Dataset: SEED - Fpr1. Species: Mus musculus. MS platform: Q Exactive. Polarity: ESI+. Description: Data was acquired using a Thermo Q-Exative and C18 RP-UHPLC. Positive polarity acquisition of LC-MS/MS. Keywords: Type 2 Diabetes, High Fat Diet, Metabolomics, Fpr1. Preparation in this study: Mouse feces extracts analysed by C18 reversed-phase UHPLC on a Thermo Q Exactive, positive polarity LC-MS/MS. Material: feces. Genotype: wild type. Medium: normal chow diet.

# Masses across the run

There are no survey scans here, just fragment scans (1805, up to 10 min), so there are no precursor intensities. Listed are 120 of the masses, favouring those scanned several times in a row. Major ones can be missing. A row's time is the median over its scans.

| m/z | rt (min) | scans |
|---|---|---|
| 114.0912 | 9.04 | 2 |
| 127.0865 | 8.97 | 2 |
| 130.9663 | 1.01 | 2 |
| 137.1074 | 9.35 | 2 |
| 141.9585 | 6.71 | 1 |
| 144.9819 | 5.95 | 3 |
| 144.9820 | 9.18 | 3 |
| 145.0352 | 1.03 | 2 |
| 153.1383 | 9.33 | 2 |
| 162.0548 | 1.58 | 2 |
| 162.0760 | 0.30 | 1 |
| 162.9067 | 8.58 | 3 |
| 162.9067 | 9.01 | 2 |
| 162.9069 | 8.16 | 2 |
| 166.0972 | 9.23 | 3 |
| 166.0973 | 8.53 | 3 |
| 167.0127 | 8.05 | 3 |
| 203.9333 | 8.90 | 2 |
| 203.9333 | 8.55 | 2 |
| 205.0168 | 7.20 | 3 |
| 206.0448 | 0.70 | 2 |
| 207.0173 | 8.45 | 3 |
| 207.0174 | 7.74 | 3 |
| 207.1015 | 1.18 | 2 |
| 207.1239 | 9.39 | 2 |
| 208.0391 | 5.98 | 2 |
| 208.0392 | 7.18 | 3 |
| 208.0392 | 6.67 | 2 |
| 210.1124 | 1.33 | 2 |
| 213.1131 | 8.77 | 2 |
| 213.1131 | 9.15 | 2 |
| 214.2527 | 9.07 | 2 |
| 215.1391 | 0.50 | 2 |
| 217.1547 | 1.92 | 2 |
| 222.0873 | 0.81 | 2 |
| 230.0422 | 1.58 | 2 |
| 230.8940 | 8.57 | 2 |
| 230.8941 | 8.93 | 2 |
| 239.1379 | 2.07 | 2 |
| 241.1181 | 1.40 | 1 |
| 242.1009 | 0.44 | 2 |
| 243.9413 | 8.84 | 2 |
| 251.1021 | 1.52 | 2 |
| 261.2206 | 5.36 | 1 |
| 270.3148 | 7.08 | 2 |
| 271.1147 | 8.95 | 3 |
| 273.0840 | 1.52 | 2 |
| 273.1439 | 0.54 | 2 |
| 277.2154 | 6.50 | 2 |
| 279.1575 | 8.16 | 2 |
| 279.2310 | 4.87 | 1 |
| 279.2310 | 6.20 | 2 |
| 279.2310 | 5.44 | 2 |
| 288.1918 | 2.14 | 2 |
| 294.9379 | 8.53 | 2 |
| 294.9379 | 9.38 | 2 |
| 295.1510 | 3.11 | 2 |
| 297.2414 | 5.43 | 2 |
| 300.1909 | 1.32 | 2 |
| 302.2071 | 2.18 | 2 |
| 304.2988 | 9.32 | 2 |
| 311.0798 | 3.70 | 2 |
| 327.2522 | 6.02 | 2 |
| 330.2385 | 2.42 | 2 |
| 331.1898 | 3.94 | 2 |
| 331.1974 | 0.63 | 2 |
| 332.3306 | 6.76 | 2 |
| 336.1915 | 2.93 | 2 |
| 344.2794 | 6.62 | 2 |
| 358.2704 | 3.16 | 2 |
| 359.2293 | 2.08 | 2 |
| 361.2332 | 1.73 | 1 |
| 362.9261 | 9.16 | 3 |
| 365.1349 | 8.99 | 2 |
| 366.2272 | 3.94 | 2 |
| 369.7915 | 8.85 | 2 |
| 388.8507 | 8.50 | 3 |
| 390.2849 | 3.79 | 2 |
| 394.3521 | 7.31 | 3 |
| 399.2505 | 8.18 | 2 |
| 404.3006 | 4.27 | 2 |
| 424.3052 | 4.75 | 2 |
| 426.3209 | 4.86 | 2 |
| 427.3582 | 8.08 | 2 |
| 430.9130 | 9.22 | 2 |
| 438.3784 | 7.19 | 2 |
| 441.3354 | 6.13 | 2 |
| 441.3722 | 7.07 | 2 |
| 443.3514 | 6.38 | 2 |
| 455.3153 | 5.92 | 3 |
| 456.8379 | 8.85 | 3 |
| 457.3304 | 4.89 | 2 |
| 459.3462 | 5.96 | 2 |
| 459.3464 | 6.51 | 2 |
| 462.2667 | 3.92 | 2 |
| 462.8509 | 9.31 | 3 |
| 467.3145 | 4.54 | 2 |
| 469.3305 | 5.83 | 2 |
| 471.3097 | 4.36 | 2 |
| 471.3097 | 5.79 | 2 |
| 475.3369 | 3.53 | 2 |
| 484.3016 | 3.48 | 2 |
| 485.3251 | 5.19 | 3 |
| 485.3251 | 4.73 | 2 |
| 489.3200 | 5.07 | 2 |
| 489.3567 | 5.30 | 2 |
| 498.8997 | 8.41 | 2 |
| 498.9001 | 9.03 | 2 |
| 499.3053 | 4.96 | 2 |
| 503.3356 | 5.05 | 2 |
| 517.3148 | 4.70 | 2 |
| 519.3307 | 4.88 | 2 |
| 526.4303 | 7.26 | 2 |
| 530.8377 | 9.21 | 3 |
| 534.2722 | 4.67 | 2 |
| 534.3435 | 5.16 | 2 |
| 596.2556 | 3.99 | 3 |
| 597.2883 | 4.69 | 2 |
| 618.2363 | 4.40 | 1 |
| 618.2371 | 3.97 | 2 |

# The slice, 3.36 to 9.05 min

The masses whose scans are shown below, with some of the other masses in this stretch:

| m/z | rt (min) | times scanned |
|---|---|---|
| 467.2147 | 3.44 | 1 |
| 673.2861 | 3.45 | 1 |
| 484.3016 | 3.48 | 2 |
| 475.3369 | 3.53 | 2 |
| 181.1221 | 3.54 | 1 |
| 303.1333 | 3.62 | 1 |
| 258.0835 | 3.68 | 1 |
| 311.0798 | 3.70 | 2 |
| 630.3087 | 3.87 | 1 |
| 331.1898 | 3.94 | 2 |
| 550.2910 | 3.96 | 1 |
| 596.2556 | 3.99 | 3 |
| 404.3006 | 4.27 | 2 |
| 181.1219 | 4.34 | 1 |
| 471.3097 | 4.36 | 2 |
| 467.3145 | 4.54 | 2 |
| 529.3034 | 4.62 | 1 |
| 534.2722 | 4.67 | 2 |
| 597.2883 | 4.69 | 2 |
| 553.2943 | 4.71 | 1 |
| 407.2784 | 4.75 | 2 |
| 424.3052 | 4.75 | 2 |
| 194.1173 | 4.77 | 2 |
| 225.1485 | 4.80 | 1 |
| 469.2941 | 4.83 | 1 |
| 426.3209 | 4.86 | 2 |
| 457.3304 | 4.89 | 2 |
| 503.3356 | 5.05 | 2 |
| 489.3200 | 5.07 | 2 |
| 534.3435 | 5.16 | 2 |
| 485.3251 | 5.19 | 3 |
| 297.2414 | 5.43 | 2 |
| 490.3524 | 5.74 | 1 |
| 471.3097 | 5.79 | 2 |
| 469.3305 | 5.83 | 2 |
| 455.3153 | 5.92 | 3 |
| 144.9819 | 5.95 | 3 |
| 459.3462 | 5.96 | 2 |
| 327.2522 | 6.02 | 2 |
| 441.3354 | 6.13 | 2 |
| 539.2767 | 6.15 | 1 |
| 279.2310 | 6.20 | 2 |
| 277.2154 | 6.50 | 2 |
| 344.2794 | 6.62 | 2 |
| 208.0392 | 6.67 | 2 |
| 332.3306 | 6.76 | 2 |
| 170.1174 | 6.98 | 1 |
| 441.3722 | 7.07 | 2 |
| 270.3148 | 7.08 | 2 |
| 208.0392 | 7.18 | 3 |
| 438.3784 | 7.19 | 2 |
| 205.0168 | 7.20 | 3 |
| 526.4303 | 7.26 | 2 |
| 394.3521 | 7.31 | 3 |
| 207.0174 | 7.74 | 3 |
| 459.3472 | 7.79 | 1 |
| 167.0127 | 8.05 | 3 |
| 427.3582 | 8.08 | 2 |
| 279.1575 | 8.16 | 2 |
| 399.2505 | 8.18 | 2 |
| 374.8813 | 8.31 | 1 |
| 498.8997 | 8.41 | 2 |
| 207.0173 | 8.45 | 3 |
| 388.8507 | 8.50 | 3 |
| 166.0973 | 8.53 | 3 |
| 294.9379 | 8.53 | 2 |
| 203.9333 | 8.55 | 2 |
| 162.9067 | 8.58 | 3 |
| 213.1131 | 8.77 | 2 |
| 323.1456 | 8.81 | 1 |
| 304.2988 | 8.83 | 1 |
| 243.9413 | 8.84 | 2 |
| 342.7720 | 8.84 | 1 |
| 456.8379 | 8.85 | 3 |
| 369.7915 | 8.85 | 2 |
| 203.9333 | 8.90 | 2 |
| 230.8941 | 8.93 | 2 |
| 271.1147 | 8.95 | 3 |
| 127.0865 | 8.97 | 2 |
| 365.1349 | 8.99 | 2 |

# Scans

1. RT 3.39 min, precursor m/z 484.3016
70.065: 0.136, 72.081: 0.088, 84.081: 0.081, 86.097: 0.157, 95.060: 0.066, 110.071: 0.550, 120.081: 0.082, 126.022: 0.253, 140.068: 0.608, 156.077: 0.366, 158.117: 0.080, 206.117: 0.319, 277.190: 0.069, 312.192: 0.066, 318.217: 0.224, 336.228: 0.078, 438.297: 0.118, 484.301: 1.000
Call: Best ion formula, uncertain: C24H42N3O7+. A better scan would help confirm this.
Annotated peaks:
- 70.065: C4H8N+
- 72.081: C4H10N+
- 84.081: C5H10N+
- 86.097: C5H12N+
- 95.060: C5H7N2+
- 110.071: C5H8N3+
- 120.081: C8H10N+
- 156.077: C6H10N3O2+
- 158.117: C8H16NO2+
- 206.117: C12H16NO2+
- 277.190: C16H25N2O2+
- 312.192: C15H26N3O4+
- 318.217: C18H28N3O2+
- 336.228: C18H30N3O3+
- 438.297: C23H40N3O5+ (loss of CH2O2)
- 484.301: precursor

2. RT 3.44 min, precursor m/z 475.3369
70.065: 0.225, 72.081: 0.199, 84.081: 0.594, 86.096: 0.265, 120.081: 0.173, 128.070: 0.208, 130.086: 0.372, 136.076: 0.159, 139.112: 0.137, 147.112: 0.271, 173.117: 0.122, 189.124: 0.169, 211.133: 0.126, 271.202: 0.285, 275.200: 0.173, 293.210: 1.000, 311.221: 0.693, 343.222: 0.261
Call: Best ion formula, uncertain: C24H47N2O7+.
Annotated peaks:
- 70.065: C4H8N+
- 72.081: C4H10N+
- 84.081: C5H10N+
- 86.096: C5H12N+
- 120.081: C8H10N+
- 128.070: C6H10NO2+
- 130.086: C6H12NO2+
- 136.076: C8H10NO+
- 139.112: C9H15O+
- 147.112: C6H15N2O2+
- 173.117: C9H17O3+
- 189.124: C8H17N2O3+
- 211.133: C12H19O3+
- 271.202: C14H27N2O3+
- 311.221: C18H31O4+
- 343.222: C17H31N2O5+

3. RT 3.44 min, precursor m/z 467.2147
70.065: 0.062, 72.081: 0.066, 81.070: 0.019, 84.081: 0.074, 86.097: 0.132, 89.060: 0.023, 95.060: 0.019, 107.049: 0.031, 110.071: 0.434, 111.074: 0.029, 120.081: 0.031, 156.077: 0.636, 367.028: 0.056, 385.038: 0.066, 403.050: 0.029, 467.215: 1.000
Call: The ion is C24H32N2NaO6+. Another ion of the same compound would help confirm this.

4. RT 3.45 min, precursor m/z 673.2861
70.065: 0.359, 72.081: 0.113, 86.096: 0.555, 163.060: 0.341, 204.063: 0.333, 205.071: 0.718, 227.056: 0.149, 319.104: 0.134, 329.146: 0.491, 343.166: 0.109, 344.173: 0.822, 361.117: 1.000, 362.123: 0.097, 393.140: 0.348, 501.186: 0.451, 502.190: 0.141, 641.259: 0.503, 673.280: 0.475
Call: C34H42N4NaO9+; most likely C34H42N4O9 as [M+Na]+. No structure assigned. Another ion of the same compound would help confirm this.
Annotated peaks:
- 70.065: C4H8N+
- 72.081: C4H10N+
- 86.096: C5H12N+
- 204.063: C9H11NNaO3+
- 344.173: C20H23N3NaO+
- 362.123: C18H20NO7+
- 641.259: C33H38N4NaO8+ (loss of CH4O)
- 673.280: precursor

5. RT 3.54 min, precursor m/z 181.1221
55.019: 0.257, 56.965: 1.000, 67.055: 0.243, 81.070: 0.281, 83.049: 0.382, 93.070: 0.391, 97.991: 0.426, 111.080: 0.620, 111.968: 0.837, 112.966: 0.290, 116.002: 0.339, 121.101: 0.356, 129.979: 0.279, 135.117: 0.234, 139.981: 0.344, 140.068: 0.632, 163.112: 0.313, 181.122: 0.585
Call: The ion is C11H17O2+. Some main peaks are unassigned, so the spectrum may be mixed.

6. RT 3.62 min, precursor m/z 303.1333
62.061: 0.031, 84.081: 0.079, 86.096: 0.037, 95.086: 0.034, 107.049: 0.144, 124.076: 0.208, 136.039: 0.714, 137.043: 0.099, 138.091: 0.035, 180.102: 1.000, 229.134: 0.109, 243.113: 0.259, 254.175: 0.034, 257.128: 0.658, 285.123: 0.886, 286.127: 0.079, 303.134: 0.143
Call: The ion is C16H19N2O4+. A better scan would help confirm this.
Annotated peaks:
- 84.081: C5H10N+
- 107.049: C7H7O+
- 124.076: C7H10NO+
- 136.039: C7H6NO2+
- 180.102: C10H14NO2+
- 229.134: C14H17N2O+ (loss of C2H2O3)
- 243.113: C14H15N2O2+ (loss of C2H4O2)
- 257.128: C15H17N2O2+ (loss of CH2O2)
- 285.123: C16H17N2O3+ (loss of H2O)
- 303.134: precursor

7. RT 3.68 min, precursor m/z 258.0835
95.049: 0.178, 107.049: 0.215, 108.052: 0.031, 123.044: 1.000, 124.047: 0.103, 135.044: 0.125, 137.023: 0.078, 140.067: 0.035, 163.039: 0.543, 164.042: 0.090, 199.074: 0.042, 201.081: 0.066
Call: [M+H]+ of C15H12O4; best candidate, uncertain: Dihydrodaidzein, O=C1c2ccc(O)cc2OCC1c1ccc(O)cc1. What was isolated is the M+1 isotope of that ion.

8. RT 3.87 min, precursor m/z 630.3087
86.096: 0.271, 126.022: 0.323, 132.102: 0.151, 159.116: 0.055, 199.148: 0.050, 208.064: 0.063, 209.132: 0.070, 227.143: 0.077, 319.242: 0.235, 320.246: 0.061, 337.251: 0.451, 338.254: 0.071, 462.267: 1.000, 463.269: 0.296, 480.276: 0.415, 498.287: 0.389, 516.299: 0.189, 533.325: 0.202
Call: The ion is C26H52N3O10S2+. Another ion of the same compound would help confirm this.
Annotated peaks:
- 86.096: C5H12N+
- 126.022: C2H8NO3S+
- 132.102: C6H14NO2+
- 159.116: C12H15+
- 199.148: C15H19+
- 208.064: C7H14NO4S+
- 227.143: C16H19O+
- 533.325: C26H49N2O7S+ (loss of H3NO3S)

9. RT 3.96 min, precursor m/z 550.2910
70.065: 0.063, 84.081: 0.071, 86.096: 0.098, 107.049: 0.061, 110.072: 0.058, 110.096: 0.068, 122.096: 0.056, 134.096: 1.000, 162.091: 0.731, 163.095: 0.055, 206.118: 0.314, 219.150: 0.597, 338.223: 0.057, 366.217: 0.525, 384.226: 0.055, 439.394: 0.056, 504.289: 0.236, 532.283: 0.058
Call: Candidate ion formulas, none certain: C31H40N3O6+, score 0.81. Top candidate: [M+H]+ of C31H39N3O6. Assuming C31H40N3O6+: assigned product ions: 532.283 C31H38N3O5+, 384.226 C22H30N3O3+, 366.217 C22H28N3O2+, 338.223 C21H28N3O+, 219.150 C13H19N2O+, 206.118 C12H16NO2+, 162.091 C10H12NO+, 134.096 C9H12N+, 122.096 C8H12N+, 110.096 C7H12N+, 110.072 C5H8N3+, 107.049 C7H7O+, 86.096 C5H12N+, 84.081 C5H10N+, 70.065 C4H8N+. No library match.

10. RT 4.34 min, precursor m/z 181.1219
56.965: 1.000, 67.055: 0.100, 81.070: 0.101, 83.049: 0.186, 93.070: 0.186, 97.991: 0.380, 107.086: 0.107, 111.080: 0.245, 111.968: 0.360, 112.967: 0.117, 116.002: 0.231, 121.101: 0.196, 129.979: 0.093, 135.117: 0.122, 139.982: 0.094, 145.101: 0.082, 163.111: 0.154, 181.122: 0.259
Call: The ion is C11H17O2+. Some main peaks are unassigned, so the spectrum may be mixed.

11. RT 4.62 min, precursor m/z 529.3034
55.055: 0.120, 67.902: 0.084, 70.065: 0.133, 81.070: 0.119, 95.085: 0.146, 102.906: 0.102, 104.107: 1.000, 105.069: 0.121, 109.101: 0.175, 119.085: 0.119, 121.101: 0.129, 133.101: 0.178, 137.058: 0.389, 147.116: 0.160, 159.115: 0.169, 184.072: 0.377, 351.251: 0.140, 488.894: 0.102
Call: By mass alone: 133.101 C10H13+, 121.101 C9H13+, 119.085 C9H11+, 109.101 C8H13+, 105.069 C8H9+, 104.107 C5H14NO+, 95.085 C7H11+, 81.070 C6H9+, 70.065 C4H8N+, 55.055 C4H7+. Possible markers: 104.107 (choline). No formula scored well. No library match.

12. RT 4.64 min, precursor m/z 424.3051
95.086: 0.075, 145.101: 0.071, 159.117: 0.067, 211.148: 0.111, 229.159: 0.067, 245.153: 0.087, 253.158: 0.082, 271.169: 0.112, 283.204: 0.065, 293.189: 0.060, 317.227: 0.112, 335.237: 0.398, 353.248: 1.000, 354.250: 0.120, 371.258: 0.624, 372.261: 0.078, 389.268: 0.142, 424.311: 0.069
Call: [M+NH4]+ of C24H38O5; best candidate, uncertain: 7-Ketodeoxycholic acid, CC(CCC(=O)O)C1CCC2C3C(=O)CC4CC(O)CCC4(C)C3CC(O)C12C. Class: Steroids and steroid derivatives.
Annotated peaks:
- 95.086: C7H11+
- 145.101: C11H13+
- 159.117: C12H15+
- 211.148: C16H19+
- 229.159: C16H21O+
- 293.189: C21H25O+
- 335.237: C24H31O+
- 353.248: C24H33O2+
- 371.258: C24H35O3+ (loss of 2 H2O + NH3)
- 389.268: C24H37O4+ (loss of H2O + NH3)
Chance of each structure for C24H38O5 [M+NH4]+:
- 7-Ketodeoxycholic acid, CC(CCC(=O)O)C1CCC2C3C(=O)CC4CC(O)CCC4(C)C3CC(O)C12C: 0.64
- none of these: 0.36

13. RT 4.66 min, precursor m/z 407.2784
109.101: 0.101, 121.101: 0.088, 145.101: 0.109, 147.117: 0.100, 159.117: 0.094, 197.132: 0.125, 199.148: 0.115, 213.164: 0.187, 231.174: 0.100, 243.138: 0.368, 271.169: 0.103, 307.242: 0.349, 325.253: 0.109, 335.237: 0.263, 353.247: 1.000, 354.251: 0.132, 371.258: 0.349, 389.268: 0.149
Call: Elutes with scan 12, and together they fit one molecule, C24H38O5, as [M+NH4]+ there and [M+H]+ here. From this scan alone: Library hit: 3-alpha-7-beta-12-keto; C24H38O5; [M+H]+; CC(CCC(=O)O)C1CCC2C3C(O)CC4CC(O)CCC4(C)C3CC(=O)C12C. Belongs to Steroids and steroid derivatives.
Annotated peaks:
- 109.101: C8H13+
- 121.101: C9H13+
- 145.101: C11H13+
- 147.117: C11H15+
- 159.117: C12H15+
- 197.132: C15H17+
- 199.148: C15H19+
- 213.164: C16H21+
- 231.174: C16H23O+
- 307.242: C23H31+
- 325.253: C23H33O+
- 335.237: C24H31O+
- 353.247: C24H33O2+ (loss of 3 H2O)
- 371.258: C24H35O3+ (loss of 2 H2O)
- 389.268: C24H37O4+ (loss of H2O)

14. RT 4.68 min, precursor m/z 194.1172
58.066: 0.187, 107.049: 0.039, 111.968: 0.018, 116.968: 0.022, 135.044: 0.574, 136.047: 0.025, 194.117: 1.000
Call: [M]+ of C11H16NO2; best candidate, uncertain: (4-carboxyphenyl)methyl-trimethylazanium, C[N+](C)(C)Cc1ccc(C(=O)O)cc1.
Annotated peaks:
- 58.066: C3H8N+
- 107.049: C7H7O+ (loss of C4H9NO)
- 135.044: C8H7O2+ (loss of C3H9N)
- 194.117: precursor
Chance of each structure for C11H16NO2 [M]+:
- (4-carboxyphenyl)methyl-trimethylazanium, C[N+](C)(C)Cc1ccc(C(=O)O)cc1: 0.58
- (3-carboxyphenyl)methyl-trimethylazanium, C[N+](C)(C)Cc1cccc(C(=O)O)c1: 0.06
- none of these: 0.36

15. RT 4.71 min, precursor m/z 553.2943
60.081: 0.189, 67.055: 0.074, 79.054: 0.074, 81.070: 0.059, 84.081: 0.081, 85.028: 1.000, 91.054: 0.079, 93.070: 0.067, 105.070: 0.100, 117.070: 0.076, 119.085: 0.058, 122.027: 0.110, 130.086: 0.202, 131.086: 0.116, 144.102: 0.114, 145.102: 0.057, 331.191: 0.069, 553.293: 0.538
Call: By mass alone: 145.102 C11H13+, 144.102 C7H14NO2+, 131.086 C10H11+, 119.085 C9H11+, 117.070 C9H9+, 105.070 C8H9+, 93.070 C7H9+, 91.054 C7H7+, 85.028 C4H5O2+, 84.081 C5H10N+, 81.070 C6H9+, 79.054 C6H7+, 67.055 C5H7+, 60.081 C3H10N+. Possible markers: 85.028 (the acylcarnitine marker). Candidate ion formulas, none certain: C28H45N2O7S+, score 0.15. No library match.

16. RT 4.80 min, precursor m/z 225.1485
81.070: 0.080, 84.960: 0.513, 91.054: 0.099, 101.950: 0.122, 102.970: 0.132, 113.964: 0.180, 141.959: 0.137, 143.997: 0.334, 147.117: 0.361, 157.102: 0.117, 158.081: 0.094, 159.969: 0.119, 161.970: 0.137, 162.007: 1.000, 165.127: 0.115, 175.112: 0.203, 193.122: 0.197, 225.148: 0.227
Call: The ion is C13H21O3+. Another ion of the same compound would help confirm this. Some main peaks are unassigned, so the spectrum may be mixed.

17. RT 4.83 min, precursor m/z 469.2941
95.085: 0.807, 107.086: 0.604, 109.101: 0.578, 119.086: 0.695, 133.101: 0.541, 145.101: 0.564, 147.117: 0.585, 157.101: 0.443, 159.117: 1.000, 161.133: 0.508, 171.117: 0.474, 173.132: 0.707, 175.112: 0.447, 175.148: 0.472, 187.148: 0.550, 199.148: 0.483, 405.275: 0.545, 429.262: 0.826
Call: Best ion formula, uncertain: C29H41O5+. Another ion of the same compound would help confirm this.
Annotated peaks:
- 95.085: C7H11+
- 107.086: C8H11+
- 109.101: C8H13+
- 119.086: C9H11+
- 133.101: C10H13+
- 145.101: C11H13+
- 147.117: C11H15+
- 157.101: C12H13+
- 159.117: C12H15+
- 161.133: C12H17+
- 171.117: C13H15+
- 173.132: C13H17+
- 175.112: C12H15O+
- 175.148: C13H19+
- 187.148: C14H19+
- 199.148: C15H19+
- 429.262: C26H37O5+ (loss of C3H4)

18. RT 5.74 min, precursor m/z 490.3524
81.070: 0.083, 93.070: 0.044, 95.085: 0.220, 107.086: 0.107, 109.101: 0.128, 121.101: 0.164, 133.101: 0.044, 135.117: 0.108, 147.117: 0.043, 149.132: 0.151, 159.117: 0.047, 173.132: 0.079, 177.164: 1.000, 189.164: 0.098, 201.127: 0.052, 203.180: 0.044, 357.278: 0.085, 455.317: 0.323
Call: The ion is C29H48NO5+.
Annotated peaks:
- 81.070: C6H9+
- 93.070: C7H9+
- 95.085: C7H11+
- 107.086: C8H11+
- 109.101: C8H13+
- 121.101: C9H13+
- 133.101: C10H13+
- 135.117: C10H15+
- 147.117: C11H15+
- 149.132: C11H17+
- 159.117: C12H15+
- 173.132: C13H17+
- 177.164: C13H21+
- 189.164: C14H21+
- 201.127: C14H17O+
- 203.180: C15H23+
- 357.278: C24H37O2+
- 455.317: C29H43O4+ (loss of H2O + NH3)

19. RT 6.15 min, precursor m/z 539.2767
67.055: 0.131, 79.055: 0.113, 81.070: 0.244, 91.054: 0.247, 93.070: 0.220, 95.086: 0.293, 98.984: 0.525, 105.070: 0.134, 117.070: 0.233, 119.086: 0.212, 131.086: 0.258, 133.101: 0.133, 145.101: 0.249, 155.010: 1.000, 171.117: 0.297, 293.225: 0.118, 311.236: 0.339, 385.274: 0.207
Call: A weak lead: LPG 22:6, C28H45O9P, [M+H-H2O]+. Another ion of the same compound would help confirm this.
Annotated peaks:
- 67.055: C5H7+
- 79.055: C6H7+
- 81.070: C6H9+
- 91.054: C7H7+
- 93.070: C7H9+
- 95.086: C7H11+
- 98.984: H4O4P+
- 105.070: C8H9+
- 117.070: C9H9+
- 119.086: C9H11+
- 131.086: C10H11+
- 133.101: C10H13+
- 145.101: C11H13+
- 155.010: C3H8O5P+
- 171.117: C13H15+
- 385.274: C25H37O3+

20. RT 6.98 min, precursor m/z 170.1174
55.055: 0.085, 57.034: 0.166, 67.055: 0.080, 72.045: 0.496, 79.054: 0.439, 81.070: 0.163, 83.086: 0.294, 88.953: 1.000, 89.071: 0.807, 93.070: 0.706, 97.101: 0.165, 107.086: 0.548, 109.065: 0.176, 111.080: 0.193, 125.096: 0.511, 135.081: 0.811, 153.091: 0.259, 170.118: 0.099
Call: The ion is C9H16NO2+.
Annotated peaks:
- 55.055: C4H7+
- 57.034: C3H5O+
- 67.055: C5H7+
- 72.045: C3H6NO+ (loss of C6H10O)
- 79.054: C6H7+ (loss of C3H9NO2)
- 81.070: C6H9+ (loss of C3H7NO2)
- 83.086: C6H11+ (loss of C3H5NO2)
- 93.070: C7H9+ (loss of C2H7NO2)
- 97.101: C7H13+ (loss of C2H3NO2)
- 107.086: C8H11+ (loss of CH5NO2)
- 109.065: C7H9O+ (loss of C2H7NO)
- 111.080: C7H11O+ (loss of C2H5NO)
- 125.096: C8H13O+ (loss of CH3NO)
- 135.081: C9H11O+ (loss of H2O + NH3)
- 153.091: C9H13O2+ (loss of NH3)
- 170.118: precursor

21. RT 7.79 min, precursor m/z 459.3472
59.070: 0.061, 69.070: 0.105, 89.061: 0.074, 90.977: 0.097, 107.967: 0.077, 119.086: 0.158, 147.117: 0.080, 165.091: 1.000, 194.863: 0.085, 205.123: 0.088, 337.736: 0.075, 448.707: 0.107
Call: Best ion formula, uncertain: C29H47O4+. A better scan would help confirm this.
Annotated peaks:
- 69.070: C5H9+
- 119.086: C9H11+
- 147.117: C11H15+
- 165.091: C10H13O2+
- 205.123: C13H17O2+

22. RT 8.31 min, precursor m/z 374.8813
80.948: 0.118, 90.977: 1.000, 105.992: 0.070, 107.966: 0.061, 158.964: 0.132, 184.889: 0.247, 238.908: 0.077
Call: Likely inorganic or metal-containing ion.

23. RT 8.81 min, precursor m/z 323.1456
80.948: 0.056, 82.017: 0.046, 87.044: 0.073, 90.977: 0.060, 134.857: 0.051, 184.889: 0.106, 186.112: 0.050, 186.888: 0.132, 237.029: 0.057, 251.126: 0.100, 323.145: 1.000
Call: Best ion formula, uncertain: C15H24NaO6+. Another ion of the same compound would help confirm this.

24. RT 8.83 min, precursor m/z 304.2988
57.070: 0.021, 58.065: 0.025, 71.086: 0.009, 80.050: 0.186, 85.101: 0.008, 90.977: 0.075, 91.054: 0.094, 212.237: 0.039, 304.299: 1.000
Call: [M]+ of C21H38N; a weak lead is Benzododecinium, CCCCCCCCCCCC[N+](C)(C)Cc1ccccc1 or something close to it.
Annotated peaks:
- 57.070: C4H9+
- 58.065: C3H8N+
- 71.086: C5H11+
- 80.050: C5H6N+
- 85.101: C6H13+
- 91.054: C7H7+
- 212.237: C14H30N+ (loss of C7H8)
- 304.299: precursor

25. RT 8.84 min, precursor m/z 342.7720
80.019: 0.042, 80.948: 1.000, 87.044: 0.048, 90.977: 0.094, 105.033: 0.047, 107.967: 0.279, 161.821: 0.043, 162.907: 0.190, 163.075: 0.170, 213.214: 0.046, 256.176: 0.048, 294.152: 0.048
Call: Likely inorganic or metal-containing ion.

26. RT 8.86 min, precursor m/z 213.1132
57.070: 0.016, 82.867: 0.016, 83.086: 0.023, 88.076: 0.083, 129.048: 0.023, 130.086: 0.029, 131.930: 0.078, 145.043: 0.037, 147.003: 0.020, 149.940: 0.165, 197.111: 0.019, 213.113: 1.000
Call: Best ion formula, uncertain: C12H13N4+. A better scan would help confirm this.

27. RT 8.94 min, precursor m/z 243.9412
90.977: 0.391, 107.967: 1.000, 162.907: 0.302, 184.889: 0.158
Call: Likely inorganic or metal-containing ion.

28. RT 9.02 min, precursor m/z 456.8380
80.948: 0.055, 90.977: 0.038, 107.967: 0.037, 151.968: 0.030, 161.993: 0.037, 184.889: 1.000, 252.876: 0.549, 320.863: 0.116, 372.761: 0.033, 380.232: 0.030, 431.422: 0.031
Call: Likely inorganic or metal-containing ion.

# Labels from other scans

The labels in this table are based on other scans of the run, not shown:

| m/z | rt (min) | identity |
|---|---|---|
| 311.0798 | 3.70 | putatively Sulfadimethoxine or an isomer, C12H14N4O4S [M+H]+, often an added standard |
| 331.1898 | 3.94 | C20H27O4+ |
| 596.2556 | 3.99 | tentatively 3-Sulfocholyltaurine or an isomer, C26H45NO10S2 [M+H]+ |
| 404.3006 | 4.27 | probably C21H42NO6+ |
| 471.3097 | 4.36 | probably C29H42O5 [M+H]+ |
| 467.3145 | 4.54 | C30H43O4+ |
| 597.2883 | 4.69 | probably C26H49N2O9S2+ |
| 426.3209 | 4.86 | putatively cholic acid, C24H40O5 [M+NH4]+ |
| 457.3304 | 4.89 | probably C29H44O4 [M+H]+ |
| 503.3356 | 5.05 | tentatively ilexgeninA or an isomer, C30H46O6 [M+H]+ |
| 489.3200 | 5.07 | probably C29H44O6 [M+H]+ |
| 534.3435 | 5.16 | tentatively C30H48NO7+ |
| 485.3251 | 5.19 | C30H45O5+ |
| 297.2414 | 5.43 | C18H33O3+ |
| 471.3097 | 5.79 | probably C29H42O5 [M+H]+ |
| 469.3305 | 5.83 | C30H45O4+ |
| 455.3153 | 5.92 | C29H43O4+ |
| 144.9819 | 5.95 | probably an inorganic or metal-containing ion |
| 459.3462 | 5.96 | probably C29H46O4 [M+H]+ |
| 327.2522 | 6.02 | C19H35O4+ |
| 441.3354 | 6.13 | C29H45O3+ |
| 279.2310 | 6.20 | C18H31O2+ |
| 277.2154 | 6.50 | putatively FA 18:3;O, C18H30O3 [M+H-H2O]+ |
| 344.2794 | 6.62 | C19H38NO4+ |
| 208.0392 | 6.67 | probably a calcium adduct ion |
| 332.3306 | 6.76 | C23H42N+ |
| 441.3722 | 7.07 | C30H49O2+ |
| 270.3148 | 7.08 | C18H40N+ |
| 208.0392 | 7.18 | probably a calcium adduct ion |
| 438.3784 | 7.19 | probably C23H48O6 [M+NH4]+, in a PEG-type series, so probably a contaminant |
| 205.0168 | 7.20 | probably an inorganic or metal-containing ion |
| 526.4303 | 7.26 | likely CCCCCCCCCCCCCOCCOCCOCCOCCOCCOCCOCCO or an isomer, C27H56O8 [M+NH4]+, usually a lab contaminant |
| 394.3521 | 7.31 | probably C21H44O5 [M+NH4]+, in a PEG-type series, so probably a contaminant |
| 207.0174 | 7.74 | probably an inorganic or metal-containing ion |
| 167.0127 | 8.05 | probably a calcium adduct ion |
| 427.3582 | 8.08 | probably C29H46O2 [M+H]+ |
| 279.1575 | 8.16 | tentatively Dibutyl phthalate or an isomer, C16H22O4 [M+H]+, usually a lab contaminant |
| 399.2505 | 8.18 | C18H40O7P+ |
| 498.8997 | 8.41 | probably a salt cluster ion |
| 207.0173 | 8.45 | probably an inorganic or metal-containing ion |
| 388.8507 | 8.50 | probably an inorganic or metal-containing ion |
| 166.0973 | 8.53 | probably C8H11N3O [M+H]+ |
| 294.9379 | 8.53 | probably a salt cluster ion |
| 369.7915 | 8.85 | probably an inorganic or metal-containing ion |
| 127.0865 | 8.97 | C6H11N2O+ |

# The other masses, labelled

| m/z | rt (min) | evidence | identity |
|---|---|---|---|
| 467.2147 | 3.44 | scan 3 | probably C24H32N2NaO6+ |
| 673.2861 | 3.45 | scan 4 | probably C34H42N4O9 [M+Na]+ |
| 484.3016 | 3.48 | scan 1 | tentatively C24H42N3O7+ |
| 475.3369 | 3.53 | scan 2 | tentatively C24H47N2O7+ |
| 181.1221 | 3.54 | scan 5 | probably C11H17O2+ (the spectrum may be mixed) |
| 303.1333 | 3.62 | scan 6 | probably C16H19N2O4+ |
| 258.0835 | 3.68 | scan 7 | perhaps an isotope peak of C15H13O4+ |
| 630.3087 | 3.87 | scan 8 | probably C26H52N3O10S2+ |
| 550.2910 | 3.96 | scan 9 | not assigned |
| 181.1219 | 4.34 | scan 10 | probably C11H17O2+ (the spectrum may be mixed) |
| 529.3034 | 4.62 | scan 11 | not assigned |
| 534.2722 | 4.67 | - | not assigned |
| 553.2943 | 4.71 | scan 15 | not assigned |
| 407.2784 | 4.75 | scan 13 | putatively 3-alpha-7-beta-12-keto, C24H38O5 [M+H]+ |
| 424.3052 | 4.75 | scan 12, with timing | tentatively 7-Ketodeoxycholic acid, C24H38O5 [M+NH4]+, though it may just be [M+NH4]+ of the molecule that gives 407.2784 (putatively 3-alpha-7-beta-12-keto) |
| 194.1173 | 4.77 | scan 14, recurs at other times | tentatively (4-carboxyphenyl)methyl-trimethylazanium, C11H16NO2 [M]+, usually a lab contaminant (perhaps background, or a peak's tail) |
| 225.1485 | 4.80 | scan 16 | probably C13H21O3+ (the spectrum may be mixed) |
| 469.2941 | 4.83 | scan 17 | tentatively C29H41O5+ |
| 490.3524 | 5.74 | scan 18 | C29H48NO5+ |
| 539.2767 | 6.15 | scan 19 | tentatively LPG 22:6, C28H45O9P [M+H-H2O]+ |
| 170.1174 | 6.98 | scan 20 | C9H16NO2+ |
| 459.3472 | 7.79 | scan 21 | tentatively C29H47O4+ |
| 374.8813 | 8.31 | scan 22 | probably an inorganic or metal-containing ion |
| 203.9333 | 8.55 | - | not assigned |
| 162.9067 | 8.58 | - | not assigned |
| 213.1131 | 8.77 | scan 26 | tentatively C12H13N4+ |
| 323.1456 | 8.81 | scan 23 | tentatively C15H24NaO6+ |
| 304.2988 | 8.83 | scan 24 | tentatively Benzododecinium or an isomer, C21H38N [M]+, usually a lab contaminant |
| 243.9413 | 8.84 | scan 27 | probably an inorganic or metal-containing ion |
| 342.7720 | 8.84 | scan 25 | probably an inorganic or metal-containing ion |
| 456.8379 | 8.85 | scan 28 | probably an inorganic or metal-containing ion |
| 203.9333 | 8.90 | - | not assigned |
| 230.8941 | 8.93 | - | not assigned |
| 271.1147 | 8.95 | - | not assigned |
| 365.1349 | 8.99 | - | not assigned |